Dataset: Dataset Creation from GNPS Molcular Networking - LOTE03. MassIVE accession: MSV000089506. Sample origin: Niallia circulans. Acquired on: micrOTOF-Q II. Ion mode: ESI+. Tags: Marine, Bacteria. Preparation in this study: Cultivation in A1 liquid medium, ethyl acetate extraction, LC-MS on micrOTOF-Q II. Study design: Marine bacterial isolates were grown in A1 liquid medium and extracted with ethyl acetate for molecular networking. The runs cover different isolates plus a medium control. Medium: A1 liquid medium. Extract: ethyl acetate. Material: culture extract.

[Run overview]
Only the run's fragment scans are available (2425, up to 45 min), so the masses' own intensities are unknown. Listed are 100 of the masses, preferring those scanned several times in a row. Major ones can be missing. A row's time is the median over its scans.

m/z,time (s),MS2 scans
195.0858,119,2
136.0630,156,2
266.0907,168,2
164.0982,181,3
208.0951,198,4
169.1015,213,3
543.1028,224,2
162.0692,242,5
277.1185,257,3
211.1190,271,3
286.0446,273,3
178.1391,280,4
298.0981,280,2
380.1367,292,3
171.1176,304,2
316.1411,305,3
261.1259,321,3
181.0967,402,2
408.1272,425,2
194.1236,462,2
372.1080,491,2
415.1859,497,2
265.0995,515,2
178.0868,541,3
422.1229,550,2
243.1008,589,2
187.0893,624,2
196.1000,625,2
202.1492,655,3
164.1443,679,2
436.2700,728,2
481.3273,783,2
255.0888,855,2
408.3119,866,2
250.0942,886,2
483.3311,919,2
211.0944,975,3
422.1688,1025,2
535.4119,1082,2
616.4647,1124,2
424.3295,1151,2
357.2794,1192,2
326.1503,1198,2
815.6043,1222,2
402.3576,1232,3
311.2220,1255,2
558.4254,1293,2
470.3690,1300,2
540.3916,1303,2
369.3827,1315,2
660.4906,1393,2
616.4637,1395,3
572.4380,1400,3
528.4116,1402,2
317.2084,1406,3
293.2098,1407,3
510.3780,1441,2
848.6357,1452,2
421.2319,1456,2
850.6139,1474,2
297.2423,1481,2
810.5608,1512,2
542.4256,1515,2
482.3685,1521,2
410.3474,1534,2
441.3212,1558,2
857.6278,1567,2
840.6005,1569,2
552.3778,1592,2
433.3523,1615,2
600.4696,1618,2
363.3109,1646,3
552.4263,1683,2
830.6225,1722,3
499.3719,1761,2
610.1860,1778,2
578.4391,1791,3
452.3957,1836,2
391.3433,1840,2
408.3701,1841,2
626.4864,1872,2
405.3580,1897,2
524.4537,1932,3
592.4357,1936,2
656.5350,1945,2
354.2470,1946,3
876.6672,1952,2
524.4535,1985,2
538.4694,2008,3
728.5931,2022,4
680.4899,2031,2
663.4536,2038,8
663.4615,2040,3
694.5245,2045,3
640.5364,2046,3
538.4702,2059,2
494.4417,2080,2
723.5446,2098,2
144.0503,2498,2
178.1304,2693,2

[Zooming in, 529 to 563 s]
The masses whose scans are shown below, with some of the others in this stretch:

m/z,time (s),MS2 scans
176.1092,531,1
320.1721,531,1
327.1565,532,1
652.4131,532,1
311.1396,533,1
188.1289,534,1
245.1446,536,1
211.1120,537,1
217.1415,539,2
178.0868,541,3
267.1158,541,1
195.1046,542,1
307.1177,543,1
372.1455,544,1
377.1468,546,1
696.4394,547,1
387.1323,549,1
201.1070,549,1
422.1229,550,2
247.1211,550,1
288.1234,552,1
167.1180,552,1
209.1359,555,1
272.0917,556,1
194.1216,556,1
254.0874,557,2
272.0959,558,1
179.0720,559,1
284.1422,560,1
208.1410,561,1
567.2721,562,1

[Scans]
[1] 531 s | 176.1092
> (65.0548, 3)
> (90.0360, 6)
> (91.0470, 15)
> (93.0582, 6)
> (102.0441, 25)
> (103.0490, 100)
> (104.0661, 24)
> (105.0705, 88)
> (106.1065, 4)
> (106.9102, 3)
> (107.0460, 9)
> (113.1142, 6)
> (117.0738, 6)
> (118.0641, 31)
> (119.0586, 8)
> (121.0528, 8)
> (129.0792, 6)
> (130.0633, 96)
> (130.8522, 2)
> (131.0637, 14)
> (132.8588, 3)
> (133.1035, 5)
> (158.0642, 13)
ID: Small ions: 105.0705 C8H9+. Formula: undetermined. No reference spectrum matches.

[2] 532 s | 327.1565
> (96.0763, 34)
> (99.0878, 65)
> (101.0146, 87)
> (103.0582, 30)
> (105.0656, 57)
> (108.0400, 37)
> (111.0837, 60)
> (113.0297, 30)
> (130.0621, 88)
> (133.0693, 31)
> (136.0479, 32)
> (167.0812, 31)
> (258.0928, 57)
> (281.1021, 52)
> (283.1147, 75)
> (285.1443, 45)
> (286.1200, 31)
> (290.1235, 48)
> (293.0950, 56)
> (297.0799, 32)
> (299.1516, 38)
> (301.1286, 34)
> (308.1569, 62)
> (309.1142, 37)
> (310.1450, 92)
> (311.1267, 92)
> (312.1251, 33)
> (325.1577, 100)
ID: Mass differences fit C2H2O to 285.1443. Small ions: 105.0656 C3H9N2O2+. Formula: undetermined. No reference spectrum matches.

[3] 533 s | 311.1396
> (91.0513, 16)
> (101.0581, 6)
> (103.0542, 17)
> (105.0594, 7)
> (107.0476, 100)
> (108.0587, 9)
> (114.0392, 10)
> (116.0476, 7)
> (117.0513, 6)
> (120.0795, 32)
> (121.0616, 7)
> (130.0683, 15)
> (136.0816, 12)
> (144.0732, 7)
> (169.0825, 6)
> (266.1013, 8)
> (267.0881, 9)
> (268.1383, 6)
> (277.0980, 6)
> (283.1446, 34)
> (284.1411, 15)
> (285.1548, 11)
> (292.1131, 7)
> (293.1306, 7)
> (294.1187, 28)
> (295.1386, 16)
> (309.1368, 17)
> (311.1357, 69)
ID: Mass differences fit CO to 283.1446. Small ions: 103.0542 C8H7+. Formula: undetermined. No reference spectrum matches.

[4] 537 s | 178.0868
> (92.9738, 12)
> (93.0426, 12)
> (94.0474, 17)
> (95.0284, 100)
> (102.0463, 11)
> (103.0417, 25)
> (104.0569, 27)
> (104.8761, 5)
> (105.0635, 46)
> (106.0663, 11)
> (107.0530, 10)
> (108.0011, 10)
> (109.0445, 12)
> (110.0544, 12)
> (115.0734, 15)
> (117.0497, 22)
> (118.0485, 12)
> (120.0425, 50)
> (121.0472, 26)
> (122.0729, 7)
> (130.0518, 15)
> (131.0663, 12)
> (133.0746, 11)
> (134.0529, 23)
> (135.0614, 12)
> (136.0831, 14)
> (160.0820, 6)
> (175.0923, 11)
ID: C10H12NO2+; most likely C10H11NO2 as [M+H]+. No structure assigned. Some main peaks are unassigned, so the spectrum may be mixed.

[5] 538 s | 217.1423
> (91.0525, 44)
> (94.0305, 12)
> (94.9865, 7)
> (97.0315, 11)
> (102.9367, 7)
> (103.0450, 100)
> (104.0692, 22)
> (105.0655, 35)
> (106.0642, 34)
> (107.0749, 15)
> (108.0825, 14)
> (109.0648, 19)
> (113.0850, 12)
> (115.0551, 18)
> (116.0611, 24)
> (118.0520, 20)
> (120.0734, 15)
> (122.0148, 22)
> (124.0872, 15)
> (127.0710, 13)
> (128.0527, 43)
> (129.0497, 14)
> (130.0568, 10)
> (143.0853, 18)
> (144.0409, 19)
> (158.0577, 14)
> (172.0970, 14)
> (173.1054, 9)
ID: Formula: undetermined. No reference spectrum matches.

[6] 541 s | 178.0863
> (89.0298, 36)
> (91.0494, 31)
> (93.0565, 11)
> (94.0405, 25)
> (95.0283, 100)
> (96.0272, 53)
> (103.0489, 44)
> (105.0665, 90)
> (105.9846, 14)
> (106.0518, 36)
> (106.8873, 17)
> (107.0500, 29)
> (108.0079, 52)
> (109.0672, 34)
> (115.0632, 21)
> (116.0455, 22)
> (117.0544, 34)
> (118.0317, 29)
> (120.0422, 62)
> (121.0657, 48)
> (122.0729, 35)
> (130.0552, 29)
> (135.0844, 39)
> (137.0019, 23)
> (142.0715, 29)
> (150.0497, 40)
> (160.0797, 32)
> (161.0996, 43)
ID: C10H12NO2+; most likely C10H11NO2 as [M+H]+. No structure assigned. Some main peaks are unassigned, so the spectrum may be mixed.

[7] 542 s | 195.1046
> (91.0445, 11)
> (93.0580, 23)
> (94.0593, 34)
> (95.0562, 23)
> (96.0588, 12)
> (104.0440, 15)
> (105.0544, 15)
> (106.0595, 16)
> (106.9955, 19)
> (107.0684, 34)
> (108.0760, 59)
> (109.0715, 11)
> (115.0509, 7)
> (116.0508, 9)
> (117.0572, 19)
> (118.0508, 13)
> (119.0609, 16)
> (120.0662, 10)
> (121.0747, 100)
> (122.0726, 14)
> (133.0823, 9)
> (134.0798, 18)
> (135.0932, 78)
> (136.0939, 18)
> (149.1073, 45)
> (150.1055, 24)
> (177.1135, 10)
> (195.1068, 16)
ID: Mass differences fit C6H6 to 117.0572. Small ions: 116.0508 C8H6N+, 105.0544 C4H9O3+. Formula: undetermined. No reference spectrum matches.

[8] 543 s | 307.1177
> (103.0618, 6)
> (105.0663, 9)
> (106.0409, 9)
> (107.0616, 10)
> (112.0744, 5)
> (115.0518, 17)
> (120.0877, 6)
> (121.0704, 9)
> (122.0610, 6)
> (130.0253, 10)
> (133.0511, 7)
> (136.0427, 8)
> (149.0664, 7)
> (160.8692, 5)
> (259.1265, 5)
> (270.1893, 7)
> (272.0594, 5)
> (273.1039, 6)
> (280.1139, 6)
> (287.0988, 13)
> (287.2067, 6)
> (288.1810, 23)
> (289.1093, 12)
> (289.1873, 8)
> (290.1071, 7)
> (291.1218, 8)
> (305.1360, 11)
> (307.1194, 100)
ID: Ion formula probably C16H19O6+. The call may need more than this one scan.

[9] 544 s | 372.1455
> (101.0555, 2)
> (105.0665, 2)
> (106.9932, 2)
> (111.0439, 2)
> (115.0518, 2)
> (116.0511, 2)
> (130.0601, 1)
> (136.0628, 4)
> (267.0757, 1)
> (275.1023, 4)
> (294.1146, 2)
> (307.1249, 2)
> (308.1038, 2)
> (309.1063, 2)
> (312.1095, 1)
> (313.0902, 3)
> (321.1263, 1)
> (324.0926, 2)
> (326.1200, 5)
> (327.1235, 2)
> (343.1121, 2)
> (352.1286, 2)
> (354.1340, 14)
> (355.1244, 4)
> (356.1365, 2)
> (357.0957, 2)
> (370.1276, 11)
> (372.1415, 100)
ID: Ion formula probably C20H22NO6+.

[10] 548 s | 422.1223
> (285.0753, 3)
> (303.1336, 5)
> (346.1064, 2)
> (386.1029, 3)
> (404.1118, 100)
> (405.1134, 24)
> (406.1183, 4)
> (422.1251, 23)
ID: Mass differences fit H2O to 404.1118. Ranked ion formulas (unconfirmed): C15H24N3O9S+ 0.13. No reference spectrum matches.

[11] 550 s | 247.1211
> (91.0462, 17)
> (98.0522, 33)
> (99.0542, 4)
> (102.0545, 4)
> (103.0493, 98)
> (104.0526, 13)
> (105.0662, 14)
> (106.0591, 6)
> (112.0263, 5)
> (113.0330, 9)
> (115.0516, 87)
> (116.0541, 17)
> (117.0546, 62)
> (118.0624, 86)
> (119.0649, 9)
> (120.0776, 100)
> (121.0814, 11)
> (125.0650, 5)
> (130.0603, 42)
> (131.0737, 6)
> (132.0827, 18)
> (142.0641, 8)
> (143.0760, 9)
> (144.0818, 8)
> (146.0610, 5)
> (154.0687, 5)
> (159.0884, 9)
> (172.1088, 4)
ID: Small ions: 144.0818 C10H10N+, 103.0493 C3H7N2O2+. Formula: undetermined. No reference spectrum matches.

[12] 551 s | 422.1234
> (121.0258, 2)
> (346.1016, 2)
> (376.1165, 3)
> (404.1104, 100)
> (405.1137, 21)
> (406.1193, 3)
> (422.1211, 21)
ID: Ranked ion formulas (unconfirmed): C21H21NNaO7+ 0.30; C15H24N3O9S+ 0.15. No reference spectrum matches.

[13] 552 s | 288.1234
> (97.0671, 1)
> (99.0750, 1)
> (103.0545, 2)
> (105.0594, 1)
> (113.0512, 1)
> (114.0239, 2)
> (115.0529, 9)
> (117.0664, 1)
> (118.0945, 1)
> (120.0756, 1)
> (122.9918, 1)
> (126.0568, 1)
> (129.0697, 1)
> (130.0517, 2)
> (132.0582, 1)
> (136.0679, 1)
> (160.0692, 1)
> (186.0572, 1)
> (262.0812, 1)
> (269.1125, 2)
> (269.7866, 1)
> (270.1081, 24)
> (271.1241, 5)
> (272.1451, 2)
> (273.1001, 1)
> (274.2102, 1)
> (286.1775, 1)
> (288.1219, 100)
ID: Ion formula C16H18NO4+; adduct and structure open.

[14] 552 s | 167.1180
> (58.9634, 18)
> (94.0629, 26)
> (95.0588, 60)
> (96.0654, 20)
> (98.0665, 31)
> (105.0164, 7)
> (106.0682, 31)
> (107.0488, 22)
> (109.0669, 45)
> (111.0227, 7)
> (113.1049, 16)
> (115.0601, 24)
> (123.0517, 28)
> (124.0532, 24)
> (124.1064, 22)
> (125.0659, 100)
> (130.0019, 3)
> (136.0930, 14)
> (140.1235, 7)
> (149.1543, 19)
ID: C9H15N2O+; most likely C9H14N2O as [M+H]+. No structure assigned. Some main peaks are unassigned, so the spectrum may be mixed.

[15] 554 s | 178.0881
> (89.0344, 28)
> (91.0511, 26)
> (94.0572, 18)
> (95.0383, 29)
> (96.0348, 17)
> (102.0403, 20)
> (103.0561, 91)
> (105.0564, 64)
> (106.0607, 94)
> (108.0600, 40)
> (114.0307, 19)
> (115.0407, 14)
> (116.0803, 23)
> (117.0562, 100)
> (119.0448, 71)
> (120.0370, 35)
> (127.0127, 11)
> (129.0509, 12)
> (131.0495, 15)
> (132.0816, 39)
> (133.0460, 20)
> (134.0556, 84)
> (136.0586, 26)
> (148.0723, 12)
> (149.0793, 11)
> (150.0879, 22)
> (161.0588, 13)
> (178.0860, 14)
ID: Mass differences fit CH2O2 to 132.0816, C2H5NO2 to 103.0561. Small ions: 132.0816 C9H10N+. Formula: undetermined. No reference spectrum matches.

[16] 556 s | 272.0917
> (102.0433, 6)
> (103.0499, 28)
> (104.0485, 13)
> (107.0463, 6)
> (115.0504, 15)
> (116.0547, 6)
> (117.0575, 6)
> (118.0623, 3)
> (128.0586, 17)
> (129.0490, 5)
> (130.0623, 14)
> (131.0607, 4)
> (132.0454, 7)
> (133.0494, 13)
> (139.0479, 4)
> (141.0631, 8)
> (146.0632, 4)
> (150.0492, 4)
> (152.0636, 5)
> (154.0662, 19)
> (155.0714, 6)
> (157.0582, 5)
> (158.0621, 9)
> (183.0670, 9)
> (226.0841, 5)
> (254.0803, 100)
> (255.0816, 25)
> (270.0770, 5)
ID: Mass differences fit H2O to 254.0803. Small ions: 103.0499 C3H7N2O2+. Formula: undetermined. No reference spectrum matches.

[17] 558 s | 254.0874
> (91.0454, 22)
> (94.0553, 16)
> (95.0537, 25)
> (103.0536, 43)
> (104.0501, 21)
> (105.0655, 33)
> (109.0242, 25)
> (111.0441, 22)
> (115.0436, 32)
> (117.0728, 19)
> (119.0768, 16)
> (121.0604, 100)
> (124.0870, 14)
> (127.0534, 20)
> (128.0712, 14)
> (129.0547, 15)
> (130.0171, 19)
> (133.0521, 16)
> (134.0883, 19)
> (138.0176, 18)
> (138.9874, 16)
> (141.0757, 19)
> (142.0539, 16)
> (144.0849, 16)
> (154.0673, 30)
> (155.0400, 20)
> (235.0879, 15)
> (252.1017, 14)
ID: Small ions: 105.0655 C3H9N2O2+. Formula: undetermined. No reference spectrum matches.

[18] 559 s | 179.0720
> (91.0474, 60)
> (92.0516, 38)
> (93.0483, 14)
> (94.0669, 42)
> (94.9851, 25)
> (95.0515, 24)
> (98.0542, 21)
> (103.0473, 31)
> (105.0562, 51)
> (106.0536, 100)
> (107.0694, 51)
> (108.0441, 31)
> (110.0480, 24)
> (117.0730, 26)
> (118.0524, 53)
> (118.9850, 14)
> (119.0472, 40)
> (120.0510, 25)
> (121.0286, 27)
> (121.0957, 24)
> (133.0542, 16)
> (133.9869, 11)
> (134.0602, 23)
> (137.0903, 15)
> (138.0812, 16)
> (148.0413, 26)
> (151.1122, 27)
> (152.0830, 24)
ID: Small ions: 107.0694 C4H11O3+. Formula: undetermined. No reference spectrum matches.

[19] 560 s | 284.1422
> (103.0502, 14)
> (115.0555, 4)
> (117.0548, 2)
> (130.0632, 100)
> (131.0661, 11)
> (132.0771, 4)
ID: [M+H]+, C16H17N3O2, O=C1NC(Cc2c[nH]c3ccccc23)C(=O)N2CCCC12, cyclo(L-Trp-L-Pro) [level 2] Isomers are not excluded. Belongs to Organic acids and derivatives / Carboxylic acids and derivatives.
Peak formulas, by exact mass:
m/z 132.0771 C4H10N3O2+
m/z 103.0502 C3H7N2O2+

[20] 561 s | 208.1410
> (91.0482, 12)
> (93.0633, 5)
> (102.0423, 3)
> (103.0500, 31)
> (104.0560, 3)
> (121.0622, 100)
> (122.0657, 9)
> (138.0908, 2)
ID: Small ions: 103.0500 C3H7N2O2+. Ranked ion formulas (unconfirmed): C6H18N5O3+ 0.35. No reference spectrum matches.

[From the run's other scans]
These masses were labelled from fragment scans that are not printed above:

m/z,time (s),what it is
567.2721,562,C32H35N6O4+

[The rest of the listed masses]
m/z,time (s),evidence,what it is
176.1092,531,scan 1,unassigned
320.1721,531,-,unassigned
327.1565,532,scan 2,unassigned
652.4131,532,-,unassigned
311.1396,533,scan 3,unassigned
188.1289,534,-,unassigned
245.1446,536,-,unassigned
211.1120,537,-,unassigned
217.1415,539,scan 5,unassigned
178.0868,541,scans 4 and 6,probably C10H11NO2 [M+H]+ (the spectrum may be mixed)
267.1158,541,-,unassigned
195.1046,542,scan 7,unassigned
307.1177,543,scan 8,tentatively C16H19O6+
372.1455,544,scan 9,tentatively C20H22NO6+
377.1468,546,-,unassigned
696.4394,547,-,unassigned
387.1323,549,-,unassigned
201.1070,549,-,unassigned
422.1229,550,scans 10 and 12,unassigned
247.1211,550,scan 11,unassigned
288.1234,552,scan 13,probably C16H18NO4+
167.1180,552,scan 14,probably C9H14N2O [M+H]+ (the spectrum may be mixed)
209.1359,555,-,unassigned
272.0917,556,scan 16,unassigned
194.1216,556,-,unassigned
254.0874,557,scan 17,unassigned
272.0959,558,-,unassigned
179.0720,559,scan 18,unassigned
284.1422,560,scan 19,"putatively cyclo(L-Trp-L-Pro), C16H17N3O2 [M+H]+"
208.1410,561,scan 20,unassigned